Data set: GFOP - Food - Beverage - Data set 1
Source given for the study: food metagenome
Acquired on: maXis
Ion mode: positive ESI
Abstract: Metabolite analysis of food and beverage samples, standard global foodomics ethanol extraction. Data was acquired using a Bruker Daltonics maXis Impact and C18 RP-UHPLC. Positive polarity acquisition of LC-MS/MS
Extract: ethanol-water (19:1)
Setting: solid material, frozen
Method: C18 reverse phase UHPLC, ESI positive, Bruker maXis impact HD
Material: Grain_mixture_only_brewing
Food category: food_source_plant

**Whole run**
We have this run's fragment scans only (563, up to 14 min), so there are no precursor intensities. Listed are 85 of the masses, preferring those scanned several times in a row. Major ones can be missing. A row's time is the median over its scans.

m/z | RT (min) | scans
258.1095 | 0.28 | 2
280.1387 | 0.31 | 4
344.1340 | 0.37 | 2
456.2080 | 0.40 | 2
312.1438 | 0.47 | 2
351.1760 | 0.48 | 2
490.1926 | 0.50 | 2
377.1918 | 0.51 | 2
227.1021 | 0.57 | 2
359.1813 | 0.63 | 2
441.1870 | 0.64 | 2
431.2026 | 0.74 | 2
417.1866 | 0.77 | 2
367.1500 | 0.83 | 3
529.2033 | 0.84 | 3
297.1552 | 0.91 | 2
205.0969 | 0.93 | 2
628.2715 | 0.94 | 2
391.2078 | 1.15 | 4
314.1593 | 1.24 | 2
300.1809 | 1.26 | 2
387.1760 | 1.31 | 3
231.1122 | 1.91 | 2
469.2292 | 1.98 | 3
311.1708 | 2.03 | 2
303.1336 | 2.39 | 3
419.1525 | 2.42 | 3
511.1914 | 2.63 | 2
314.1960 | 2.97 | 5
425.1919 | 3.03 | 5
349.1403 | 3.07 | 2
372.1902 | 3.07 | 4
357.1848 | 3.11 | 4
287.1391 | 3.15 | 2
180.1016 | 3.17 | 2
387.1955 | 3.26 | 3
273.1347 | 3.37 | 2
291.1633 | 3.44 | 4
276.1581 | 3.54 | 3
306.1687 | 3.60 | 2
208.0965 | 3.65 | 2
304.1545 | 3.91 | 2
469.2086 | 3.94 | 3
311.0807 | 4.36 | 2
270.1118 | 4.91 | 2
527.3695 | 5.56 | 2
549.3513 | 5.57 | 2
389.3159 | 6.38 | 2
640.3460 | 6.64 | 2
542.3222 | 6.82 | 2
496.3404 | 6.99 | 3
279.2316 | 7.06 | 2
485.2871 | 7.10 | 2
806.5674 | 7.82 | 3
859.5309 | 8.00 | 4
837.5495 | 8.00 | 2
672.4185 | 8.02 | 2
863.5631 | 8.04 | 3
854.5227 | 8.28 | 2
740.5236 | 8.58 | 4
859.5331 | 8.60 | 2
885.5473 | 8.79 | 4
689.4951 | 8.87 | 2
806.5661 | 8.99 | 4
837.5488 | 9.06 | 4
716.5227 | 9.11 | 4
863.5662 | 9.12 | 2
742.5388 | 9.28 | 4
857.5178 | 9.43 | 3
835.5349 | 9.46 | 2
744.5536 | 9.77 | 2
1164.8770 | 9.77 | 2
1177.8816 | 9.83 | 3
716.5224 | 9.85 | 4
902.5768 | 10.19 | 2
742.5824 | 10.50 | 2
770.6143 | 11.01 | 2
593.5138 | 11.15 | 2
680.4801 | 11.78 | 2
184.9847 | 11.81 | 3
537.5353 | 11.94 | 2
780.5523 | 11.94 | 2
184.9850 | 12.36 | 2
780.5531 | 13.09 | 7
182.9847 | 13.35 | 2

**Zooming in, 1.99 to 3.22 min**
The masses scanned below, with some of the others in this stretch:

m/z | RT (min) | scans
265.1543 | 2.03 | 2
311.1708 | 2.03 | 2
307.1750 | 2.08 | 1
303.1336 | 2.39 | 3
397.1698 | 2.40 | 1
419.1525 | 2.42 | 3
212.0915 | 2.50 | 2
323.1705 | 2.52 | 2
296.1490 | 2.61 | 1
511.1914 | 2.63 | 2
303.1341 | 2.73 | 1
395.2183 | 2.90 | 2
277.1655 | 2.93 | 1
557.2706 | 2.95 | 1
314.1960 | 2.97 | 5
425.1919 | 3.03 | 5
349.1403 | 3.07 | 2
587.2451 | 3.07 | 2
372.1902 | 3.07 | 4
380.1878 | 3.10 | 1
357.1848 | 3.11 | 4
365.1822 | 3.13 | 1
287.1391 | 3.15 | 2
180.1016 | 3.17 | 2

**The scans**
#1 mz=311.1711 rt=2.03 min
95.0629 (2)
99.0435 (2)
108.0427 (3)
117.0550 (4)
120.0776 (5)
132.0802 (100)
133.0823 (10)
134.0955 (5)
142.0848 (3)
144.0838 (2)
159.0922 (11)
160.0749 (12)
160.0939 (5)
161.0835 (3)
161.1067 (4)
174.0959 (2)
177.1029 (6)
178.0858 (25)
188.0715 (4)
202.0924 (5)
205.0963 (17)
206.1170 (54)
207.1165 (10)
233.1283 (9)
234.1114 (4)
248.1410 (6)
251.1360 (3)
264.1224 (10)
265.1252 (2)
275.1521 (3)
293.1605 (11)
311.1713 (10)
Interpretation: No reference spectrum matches. Ranked ion formulas (unconfirmed): C14H23N4O4+ 0.71. If right, neutral C14H22N4O4, [M+H]+. Under C14H23N4O4+: assigned product ions: 293.1605 C14H21N4O3+, 233.1283 C13H17N2O2+, 206.1170 C12H16NO2+, 205.0963 C11H13N2O2+, 188.0715 C11H10NO2+, 178.0858 C10H12NO2+, 177.1029 C10H13N2O+, 160.0749 C10H10NO+, 159.0922 C10H11N2+, 134.0955 C9H12N+, 132.0802 C9H10N+. Precursor loses H2O to 293.1605.

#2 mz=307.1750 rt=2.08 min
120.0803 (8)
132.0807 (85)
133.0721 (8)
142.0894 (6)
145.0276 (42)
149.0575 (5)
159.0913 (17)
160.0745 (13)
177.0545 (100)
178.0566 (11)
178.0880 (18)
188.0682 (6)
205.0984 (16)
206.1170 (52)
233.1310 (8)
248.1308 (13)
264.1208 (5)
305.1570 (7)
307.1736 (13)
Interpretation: Tentatively Feruloyl agmatine, COc1cc(C=CC(=O)NCCCCNC(=N)N)ccc1O (C15H22N4O3, [M+H]+). A better scan would help confirm this.
Fragment ions: 307.1736: C15H23N4O3+ (precursor); 206.1170: C12H16NO2+; 177.0545: C10H9O3+; 160.0745: C10H10NO+; 159.0913: C10H11N2+; 145.0276: C9H5O2+; 132.0807: C9H10N+; 120.0803: C8H10N+
Possible structures for C15H22N4O3 [M+H]+ (probability): Feruloyl agmatine, COc1cc(C=CC(=O)NCCCCNC(=N)N)ccc1O 50%; not listed 50%

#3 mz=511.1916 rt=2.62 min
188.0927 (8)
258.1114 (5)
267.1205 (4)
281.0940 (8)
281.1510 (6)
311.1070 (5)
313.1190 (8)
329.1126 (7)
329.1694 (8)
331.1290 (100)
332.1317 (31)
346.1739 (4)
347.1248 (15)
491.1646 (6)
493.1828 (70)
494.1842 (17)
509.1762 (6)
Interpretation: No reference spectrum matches. Ranked ion formulas (unconfirmed): C23H31N2O11+ 0.45. Precursor loses C6H12O6 to 331.1290.

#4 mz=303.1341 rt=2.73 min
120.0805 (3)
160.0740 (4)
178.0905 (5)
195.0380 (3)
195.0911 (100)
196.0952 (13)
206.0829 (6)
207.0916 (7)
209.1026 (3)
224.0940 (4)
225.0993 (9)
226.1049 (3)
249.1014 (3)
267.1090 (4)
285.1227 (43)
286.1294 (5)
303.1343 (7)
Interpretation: Tentatively Aspergillspin B, OCC(O)C(O)CC(O)c1nccc2c1[nH]c1ccccc12 (C16H18N2O4, [M+H]+). Class: Harmala alkaloids.
Fragment ions: 303.1343: C16H19N2O4+ (precursor); 285.1227: C16H17N2O3+ (H2O lost); 207.0916: C14H11N2+; 195.0911: C13H11N2+; 160.0740: C10H10NO+
Possible structures for C16H18N2O4 [M+H]+ (probability): Aspergillspin B, OCC(O)C(O)CC(O)c1nccc2c1[nH]c1ccccc12 62%; not listed 38%

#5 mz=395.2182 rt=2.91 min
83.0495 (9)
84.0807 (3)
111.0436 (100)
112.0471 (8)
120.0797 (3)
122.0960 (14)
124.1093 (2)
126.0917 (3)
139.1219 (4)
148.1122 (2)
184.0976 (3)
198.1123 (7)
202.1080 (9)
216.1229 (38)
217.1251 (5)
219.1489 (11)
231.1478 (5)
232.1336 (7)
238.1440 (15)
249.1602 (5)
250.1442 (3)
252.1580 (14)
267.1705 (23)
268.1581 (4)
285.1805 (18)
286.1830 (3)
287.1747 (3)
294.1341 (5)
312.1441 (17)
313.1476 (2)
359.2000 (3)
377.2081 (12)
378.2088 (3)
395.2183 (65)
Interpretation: Likely formula C20H30N2O6 ([M+H]+, ion C20H31N2O6+).
Fragment ions: 395.2183: C20H31N2O6+ (precursor); 377.2081: C20H29N2O5+ (H2O lost); 312.1441: C15H22NO6+ (C5H9N lost); 294.1341: C15H20NO5+; 285.1805: C14H25N2O4+; 267.1705: C14H23N2O3+; 252.1580: C14H22NO3+; 249.1602: C14H21N2O2+; 238.1440: C13H20NO3+; 232.1336: C14H18NO2+; 231.1478: C14H19N2O+; 219.1489: C13H19N2O+; 216.1229: C10H18NO4+; 202.1080: C9H16NO4+; 198.1123: C10H16NO3+; 122.0960: C8H12N+; 111.0436: C6H7O2+; 83.0495: C5H7O+

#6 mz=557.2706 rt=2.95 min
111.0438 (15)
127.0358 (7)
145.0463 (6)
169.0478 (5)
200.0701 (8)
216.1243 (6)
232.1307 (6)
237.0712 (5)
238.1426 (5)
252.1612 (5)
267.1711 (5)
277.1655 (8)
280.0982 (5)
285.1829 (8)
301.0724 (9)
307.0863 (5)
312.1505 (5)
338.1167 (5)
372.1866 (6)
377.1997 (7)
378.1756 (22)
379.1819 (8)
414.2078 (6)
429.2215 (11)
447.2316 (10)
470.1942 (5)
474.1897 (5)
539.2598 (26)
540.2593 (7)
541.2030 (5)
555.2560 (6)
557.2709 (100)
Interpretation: Best ion formula, uncertain: C27H37N6O7+. This ion alone may not settle the call.
Fragment ions: 557.2709: C27H37N6O7+ (precursor); 539.2598: C27H35N6O6+ (H2O lost); 447.2316: C21H31N6O5+; 429.2215: C21H29N6O4+; 378.1756: C17H24N5O5+; 377.1997: C15H29N4O7+; 372.1866: C15H26N5O6+; 312.1505: C9H22N5O7+; 267.1711: C14H23N2O3+; 238.1426: C13H20NO3+; 216.1243: C11H14N5+; 200.0701: C12H10NO2+; 111.0438: C6H7O2+

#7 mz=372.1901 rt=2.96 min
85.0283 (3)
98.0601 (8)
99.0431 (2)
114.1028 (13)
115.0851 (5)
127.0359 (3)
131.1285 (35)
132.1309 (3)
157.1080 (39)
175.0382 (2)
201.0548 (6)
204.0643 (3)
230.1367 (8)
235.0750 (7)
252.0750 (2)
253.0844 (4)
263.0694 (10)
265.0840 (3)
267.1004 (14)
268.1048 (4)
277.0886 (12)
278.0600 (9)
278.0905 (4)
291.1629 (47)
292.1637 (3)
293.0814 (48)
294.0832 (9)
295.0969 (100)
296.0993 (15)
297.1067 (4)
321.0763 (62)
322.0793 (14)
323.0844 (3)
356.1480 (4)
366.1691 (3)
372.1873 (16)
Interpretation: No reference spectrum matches. No formula scored well. Small ions: 131.1285 C5H15N4+, 115.0851 C5H11N2O+.

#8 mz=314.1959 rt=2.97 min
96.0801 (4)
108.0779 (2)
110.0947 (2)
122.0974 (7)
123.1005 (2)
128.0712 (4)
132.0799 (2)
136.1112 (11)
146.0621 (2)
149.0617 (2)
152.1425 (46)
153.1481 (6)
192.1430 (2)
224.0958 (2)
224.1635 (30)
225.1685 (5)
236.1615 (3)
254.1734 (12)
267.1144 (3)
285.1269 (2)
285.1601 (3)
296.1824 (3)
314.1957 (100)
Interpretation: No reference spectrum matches. Ranked ion formulas (unconfirmed): C16H28NO5+ 0.91. If right, neutral C16H27NO5, [M+H]+. Under C16H28NO5+: fragments: 296.1824 C16H26NO4+, 254.1734 C14H24NO3+, 224.1635 C13H22NO2+, 152.1425 C10H18N+, 136.1112 C9H14N+, 132.0799 C9H10N+, 128.0712 C6H10NO2+, 96.0801 C6H10N+. Precursor loses C2H4O2 to 254.1734, C6H10O5 to 152.1425.

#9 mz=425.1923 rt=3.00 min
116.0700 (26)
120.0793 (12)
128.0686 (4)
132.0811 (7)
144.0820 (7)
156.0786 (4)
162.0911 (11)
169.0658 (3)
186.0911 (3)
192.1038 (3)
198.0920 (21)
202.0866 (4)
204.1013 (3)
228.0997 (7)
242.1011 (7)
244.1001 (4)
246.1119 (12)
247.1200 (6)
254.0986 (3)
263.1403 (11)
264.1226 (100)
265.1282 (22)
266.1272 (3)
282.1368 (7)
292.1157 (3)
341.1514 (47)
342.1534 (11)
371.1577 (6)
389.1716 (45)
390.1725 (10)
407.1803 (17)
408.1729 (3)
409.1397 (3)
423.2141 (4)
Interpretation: Likely formula C20H28N2O8 ([M+H]+, ion C20H29N2O8+). Class: Carboxylic acids and derivatives.
Fragment ions: 407.1803: C20H27N2O7+ (H2O lost); 389.1716: C20H25N2O6+ (2 H2O lost); 371.1577: C20H23N2O5+ (3 H2O lost); 264.1226: C14H18NO4+; 263.1403: C19H19O+; 246.1119: C14H16NO3+; 244.1001: C7H18NO8+; 242.1011: C11H16NO5+; 228.0997: C14H14NO2+; 198.0920: C13H12NO+; 162.0911: C10H12NO+; 132.0811: C9H10N+; 120.0793: C8H10N+; 116.0700: C5H10NO2+
Possible structures for C20H28N2O8 [M+H]+ (probability): O=C(CNC(Cc1ccccc1)C(=O)N1CCCC1C(=O)O)C(O)C(O)C(O)CO (in silico) 19%; O=C(O)C1CCCN1C(=O)C(Cc1ccccc1)NCC1(O)OC(CO)C(O)C1O (in silico) 4%; not listed 77%

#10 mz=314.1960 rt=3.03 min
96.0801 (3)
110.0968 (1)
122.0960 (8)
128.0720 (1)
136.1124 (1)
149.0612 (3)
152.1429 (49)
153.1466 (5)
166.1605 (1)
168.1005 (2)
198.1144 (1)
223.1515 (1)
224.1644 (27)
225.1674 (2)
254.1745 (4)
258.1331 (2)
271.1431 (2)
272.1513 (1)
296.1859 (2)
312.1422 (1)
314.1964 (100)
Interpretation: Best formula C16H27NO5 as [M+H]+; not identified further.
Fragment ions: 314.1964: C16H28NO5+ (precursor); 258.1331: C12H20NO5+ (C4H8 lost); 254.1745: C14H24NO3+ (C2H4O2 lost); 224.1644: C13H22NO2+ (C3H6O3 lost); 152.1429: C10H18N+; 122.0960: C8H12N+; 96.0801: C6H10N+

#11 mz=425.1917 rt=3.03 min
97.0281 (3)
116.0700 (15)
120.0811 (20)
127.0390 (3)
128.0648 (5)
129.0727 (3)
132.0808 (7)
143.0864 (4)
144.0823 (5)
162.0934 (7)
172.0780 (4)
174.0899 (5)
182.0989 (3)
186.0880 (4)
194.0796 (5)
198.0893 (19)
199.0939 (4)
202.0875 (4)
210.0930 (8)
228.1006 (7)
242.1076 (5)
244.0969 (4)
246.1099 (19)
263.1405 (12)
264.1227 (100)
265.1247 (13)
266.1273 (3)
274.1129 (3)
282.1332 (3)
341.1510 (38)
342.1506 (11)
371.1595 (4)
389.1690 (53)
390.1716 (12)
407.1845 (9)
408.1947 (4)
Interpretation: Likely formula C20H28N2O8 ([M+H]+, ion C20H29N2O8+). Class: Carboxylic acids and derivatives.
Fragment ions: 389.1690: C20H25N2O6+ (2 H2O lost); 371.1595: C20H23N2O5+ (3 H2O lost); 341.1510: C19H21N2O4+; 264.1227: C14H18NO4+; 263.1405: C19H19O+; 246.1099: C14H16NO3+; 244.0969: C14H14NO3+; 228.1006: C14H14NO2+; 198.0893: C13H12NO+; 194.0796: C10H12NO3+; 174.0899: C11H12NO+; 132.0808: C9H10N+; 120.0811: C8H10N+; 116.0700: C5H10NO2+
Possible structures for C20H28N2O8 [M+H]+ (probability): O=C(CNC(Cc1ccccc1)C(=O)N1CCCC1C(=O)O)C(O)C(O)C(O)CO (in silico) 19%; O=C(O)C1CCCN1C(=O)C(Cc1ccccc1)NCC1(O)OC(CO)C(O)C1O (in silico) 4%; not listed 77%

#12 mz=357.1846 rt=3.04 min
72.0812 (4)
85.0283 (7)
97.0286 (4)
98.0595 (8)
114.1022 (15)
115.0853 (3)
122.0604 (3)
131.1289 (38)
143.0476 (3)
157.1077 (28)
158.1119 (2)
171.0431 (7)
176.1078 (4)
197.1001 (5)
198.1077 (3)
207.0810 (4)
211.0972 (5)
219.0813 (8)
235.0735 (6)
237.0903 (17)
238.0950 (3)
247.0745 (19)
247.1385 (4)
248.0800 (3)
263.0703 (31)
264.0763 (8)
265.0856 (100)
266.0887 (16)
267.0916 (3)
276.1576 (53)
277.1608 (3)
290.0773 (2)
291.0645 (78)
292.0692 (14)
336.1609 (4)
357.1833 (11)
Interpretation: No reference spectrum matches. No formula scored well. Small ions: 131.1289 C5H15N4+, 85.0283 C4H5O2+.

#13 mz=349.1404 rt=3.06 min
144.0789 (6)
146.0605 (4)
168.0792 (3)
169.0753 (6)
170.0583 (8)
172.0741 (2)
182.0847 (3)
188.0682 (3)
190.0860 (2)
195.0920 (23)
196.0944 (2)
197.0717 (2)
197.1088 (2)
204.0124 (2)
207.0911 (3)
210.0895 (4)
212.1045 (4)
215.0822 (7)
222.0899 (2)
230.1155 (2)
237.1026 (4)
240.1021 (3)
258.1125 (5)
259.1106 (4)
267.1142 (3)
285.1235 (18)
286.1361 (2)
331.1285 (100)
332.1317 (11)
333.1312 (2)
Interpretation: Best ion formula, uncertain: C17H21N2O6+. A better scan would help confirm this.
Fragment ions: 331.1285: C17H19N2O5+ (H2O lost); 285.1235: C16H17N2O3+ (CH2O2 + H2O lost); 258.1125: C15H16NO3+ (C2H5NO3 lost); 215.0822: C12H11N2O2+; 195.0920: C13H11N2+; 170.0583: C11H8NO+; 169.0753: C11H9N2+; 146.0605: C9H8NO+; 144.0789: C10H10N+

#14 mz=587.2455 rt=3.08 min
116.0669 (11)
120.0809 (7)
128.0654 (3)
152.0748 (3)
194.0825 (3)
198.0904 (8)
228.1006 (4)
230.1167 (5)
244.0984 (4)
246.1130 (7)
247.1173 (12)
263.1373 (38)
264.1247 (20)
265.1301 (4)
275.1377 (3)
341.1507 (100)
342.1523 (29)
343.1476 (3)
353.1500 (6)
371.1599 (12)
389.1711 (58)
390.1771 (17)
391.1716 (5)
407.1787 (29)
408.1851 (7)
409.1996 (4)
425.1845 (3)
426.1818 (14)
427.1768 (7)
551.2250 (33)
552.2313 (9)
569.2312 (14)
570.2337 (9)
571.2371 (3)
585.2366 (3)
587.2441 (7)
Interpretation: Best ion formula, uncertain: C26H39N2O13+.
Fragment ions: 587.2441: C26H39N2O13+ (precursor); 569.2312: C26H37N2O12+ (H2O lost); 551.2250: C26H35N2O11+ (2 H2O lost); 407.1787: C20H27N2O7+; 263.1373: C14H19N2O3+; 247.1173: C11H19O6+; 246.1130: C14H16NO3+; 230.1167: C14H16NO2+; 228.1006: C14H14NO2+; 198.0904: C13H12NO+; 120.0809: C8H10N+

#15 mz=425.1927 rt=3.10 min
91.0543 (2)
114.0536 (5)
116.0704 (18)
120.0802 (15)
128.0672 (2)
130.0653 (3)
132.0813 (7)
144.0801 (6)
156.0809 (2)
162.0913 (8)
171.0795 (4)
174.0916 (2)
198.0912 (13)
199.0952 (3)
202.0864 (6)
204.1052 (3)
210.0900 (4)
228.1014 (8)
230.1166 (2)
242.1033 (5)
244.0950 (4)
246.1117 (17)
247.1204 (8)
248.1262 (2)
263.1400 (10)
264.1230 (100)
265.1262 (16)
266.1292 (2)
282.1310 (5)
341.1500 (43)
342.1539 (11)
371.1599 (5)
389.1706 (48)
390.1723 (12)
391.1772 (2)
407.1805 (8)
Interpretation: Likely formula C20H28N2O8 ([M+H]+, ion C20H29N2O8+). Class: Carboxylic acids and derivatives.
Fragment ions: 407.1805: C20H27N2O7+ (H2O lost); 389.1706: C20H25N2O6+ (2 H2O lost); 371.1599: C20H23N2O5+ (3 H2O lost); 341.1500: C19H21N2O4+; 282.1310: C14H20NO5+; 264.1230: C14H18NO4+; 263.1400: C14H19N2O3+; 247.1204: C17H15N2+; 246.1117: C14H16NO3+; 228.1014: C14H14NO2+; 202.0864: C12H12NO2+; 198.0912: C13H12NO+; 162.0913: C10H12NO+; 144.0801: C10H10N+; 132.0813: C9H10N+; 120.0802: C8H10N+; 116.0704: C5H10NO2+; 114.0536: C5H8NO2+
Possible structures for C20H28N2O8 [M+H]+ (probability): O=C(CNC(Cc1ccccc1)C(=O)N1CCCC1C(=O)O)C(O)C(O)C(O)CO (in silico) 19%; O=C(O)C1CCCN1C(=O)C(Cc1ccccc1)NCC1(O)OC(CO)C(O)C1O (in silico) 4%; not listed 77%

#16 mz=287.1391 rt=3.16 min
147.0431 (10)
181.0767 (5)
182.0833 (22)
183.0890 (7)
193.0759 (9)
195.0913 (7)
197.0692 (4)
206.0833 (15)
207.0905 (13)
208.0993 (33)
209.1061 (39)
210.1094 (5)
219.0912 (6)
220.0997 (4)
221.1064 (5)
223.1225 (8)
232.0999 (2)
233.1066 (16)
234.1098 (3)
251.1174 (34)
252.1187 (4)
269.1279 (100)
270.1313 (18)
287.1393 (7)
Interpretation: Likely formula C16H18N2O3 ([M+H]+, ion C16H19N2O3+). Class: Harmala alkaloids.
Fragment ions: 287.1393: C16H19N2O3+ (precursor); 269.1279: C16H17N2O2+ (H2O lost); 251.1174: C16H15N2O+ (2 H2O lost); 233.1066: C16H13N2+ (3 H2O lost); 223.1225: C15H15N2+ (CH2O2 + H2O lost); 221.1064: C15H13N2+; 219.0912: C15H11N2+; 209.1061: C14H13N2+ (C2H6O3 lost); 207.0905: C14H11N2+; 195.0913: C13H11N2+ (C3H8O3 lost); 193.0759: C13H9N2+; 181.0767: C12H9N2+; 147.0431: C9H7O2+
Possible structures for C16H18N2O3 [M+H]+ (probability): 5-(9H-pyrido[3,4-b]indol-1-yl)pentane-1,2,5-triol, OCC(O)CCC(O)c1nccc2c1[nH]c1ccccc12 (in silico) 7%; CC(C(O)CO)C(O)c1nccc2c1[nH]c1ccccc12 (in silico) 5%; OCC(O)C(O)CCc1nccc2c1[nH]c1ccccc12 (in silico) 3%; not listed 85%

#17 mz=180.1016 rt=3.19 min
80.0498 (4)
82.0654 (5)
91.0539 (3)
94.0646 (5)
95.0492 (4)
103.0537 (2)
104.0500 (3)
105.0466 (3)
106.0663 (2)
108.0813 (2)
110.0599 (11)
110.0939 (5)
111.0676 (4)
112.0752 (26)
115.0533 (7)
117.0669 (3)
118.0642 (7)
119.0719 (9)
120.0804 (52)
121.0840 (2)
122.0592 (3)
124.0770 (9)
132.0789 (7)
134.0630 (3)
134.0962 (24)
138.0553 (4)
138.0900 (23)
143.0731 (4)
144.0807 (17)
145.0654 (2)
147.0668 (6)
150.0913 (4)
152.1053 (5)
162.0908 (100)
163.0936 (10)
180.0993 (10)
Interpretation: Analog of 5-acetyl-2,6-dimethyl-2,3-dihydro-1H-pyridin-4-one (CC(=O)C1=C(C)NC(C)CC1=O); mass difference +12.0000, +C. Ion C10H14NO2+, neutral C10H13NO2. The scaffold is a hypothesis.
Fragment ions: 180.0993: C10H14NO2+ (precursor); 162.0908: C10H12NO+ (H2O lost); 150.0913: C9H12NO+ (CH2O lost); 145.0654: C10H9O+ (H2O + NH3 lost); 144.0807: C10H10N+ (2 H2O lost); 138.0900: C8H12NO+ (C2H2O lost); 134.0962: C9H12N+ (CH2O2 lost); 122.0592: C7H8NO+ (C3H6O lost); 120.0804: C8H10N+ (C2H4O2 lost); 118.0642: C8H8N+ (C2H6O2 lost); 115.0533: C9H7+; 108.0813: C7H10N+ (C3H4O2 lost); 104.0500: C7H6N+ (C3H8O2 lost); 103.0537: C8H7+ (C2H7NO2 lost); 95.0492: C6H7O+ (C4H7NO lost); 94.0646: C6H8N+ (C4H6O2 lost); 91.0539: C7H7+ (C3H7NO2 lost); 82.0654: C5H8N+ (C5H6O2 lost); 80.0498: C5H6N+

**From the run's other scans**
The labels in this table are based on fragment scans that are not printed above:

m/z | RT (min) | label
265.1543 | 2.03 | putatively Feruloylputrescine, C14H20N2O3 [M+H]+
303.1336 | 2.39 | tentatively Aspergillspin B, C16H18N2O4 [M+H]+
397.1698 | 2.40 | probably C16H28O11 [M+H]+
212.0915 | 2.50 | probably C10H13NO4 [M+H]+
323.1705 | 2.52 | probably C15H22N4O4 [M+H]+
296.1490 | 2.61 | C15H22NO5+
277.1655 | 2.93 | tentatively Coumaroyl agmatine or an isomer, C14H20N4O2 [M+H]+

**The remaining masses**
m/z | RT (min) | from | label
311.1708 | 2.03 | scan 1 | no label
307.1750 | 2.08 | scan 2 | tentatively Feruloyl agmatine, C15H22N4O3 [M+H]+
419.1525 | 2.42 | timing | probably [M+Na]+ of the molecule that gives 397.1698 (C16H28O11)
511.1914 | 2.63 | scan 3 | no label
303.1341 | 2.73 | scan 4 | tentatively Aspergillspin B, C16H18N2O4 [M+H]+
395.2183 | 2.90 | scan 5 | probably C20H30N2O6 [M+H]+
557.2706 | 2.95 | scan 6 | tentatively C27H37N6O7+
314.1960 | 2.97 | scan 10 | probably C16H27NO5 [M+H]+
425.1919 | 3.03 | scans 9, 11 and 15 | probably C20H28N2O8 [M+H]+
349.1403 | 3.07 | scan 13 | tentatively C17H21N2O6+
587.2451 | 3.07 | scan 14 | tentatively C26H39N2O13+
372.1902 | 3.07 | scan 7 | no label
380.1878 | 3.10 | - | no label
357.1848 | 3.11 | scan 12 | no label
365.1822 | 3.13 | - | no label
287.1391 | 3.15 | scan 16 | probably C16H18N2O3 [M+H]+
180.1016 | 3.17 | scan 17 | C10H14NO2+

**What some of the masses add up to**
- At 2.40 min, 2 masses probably come from one molecule, C16H28O11: 397.1698 [M+H]+ and 419.1525 [M+Na]+.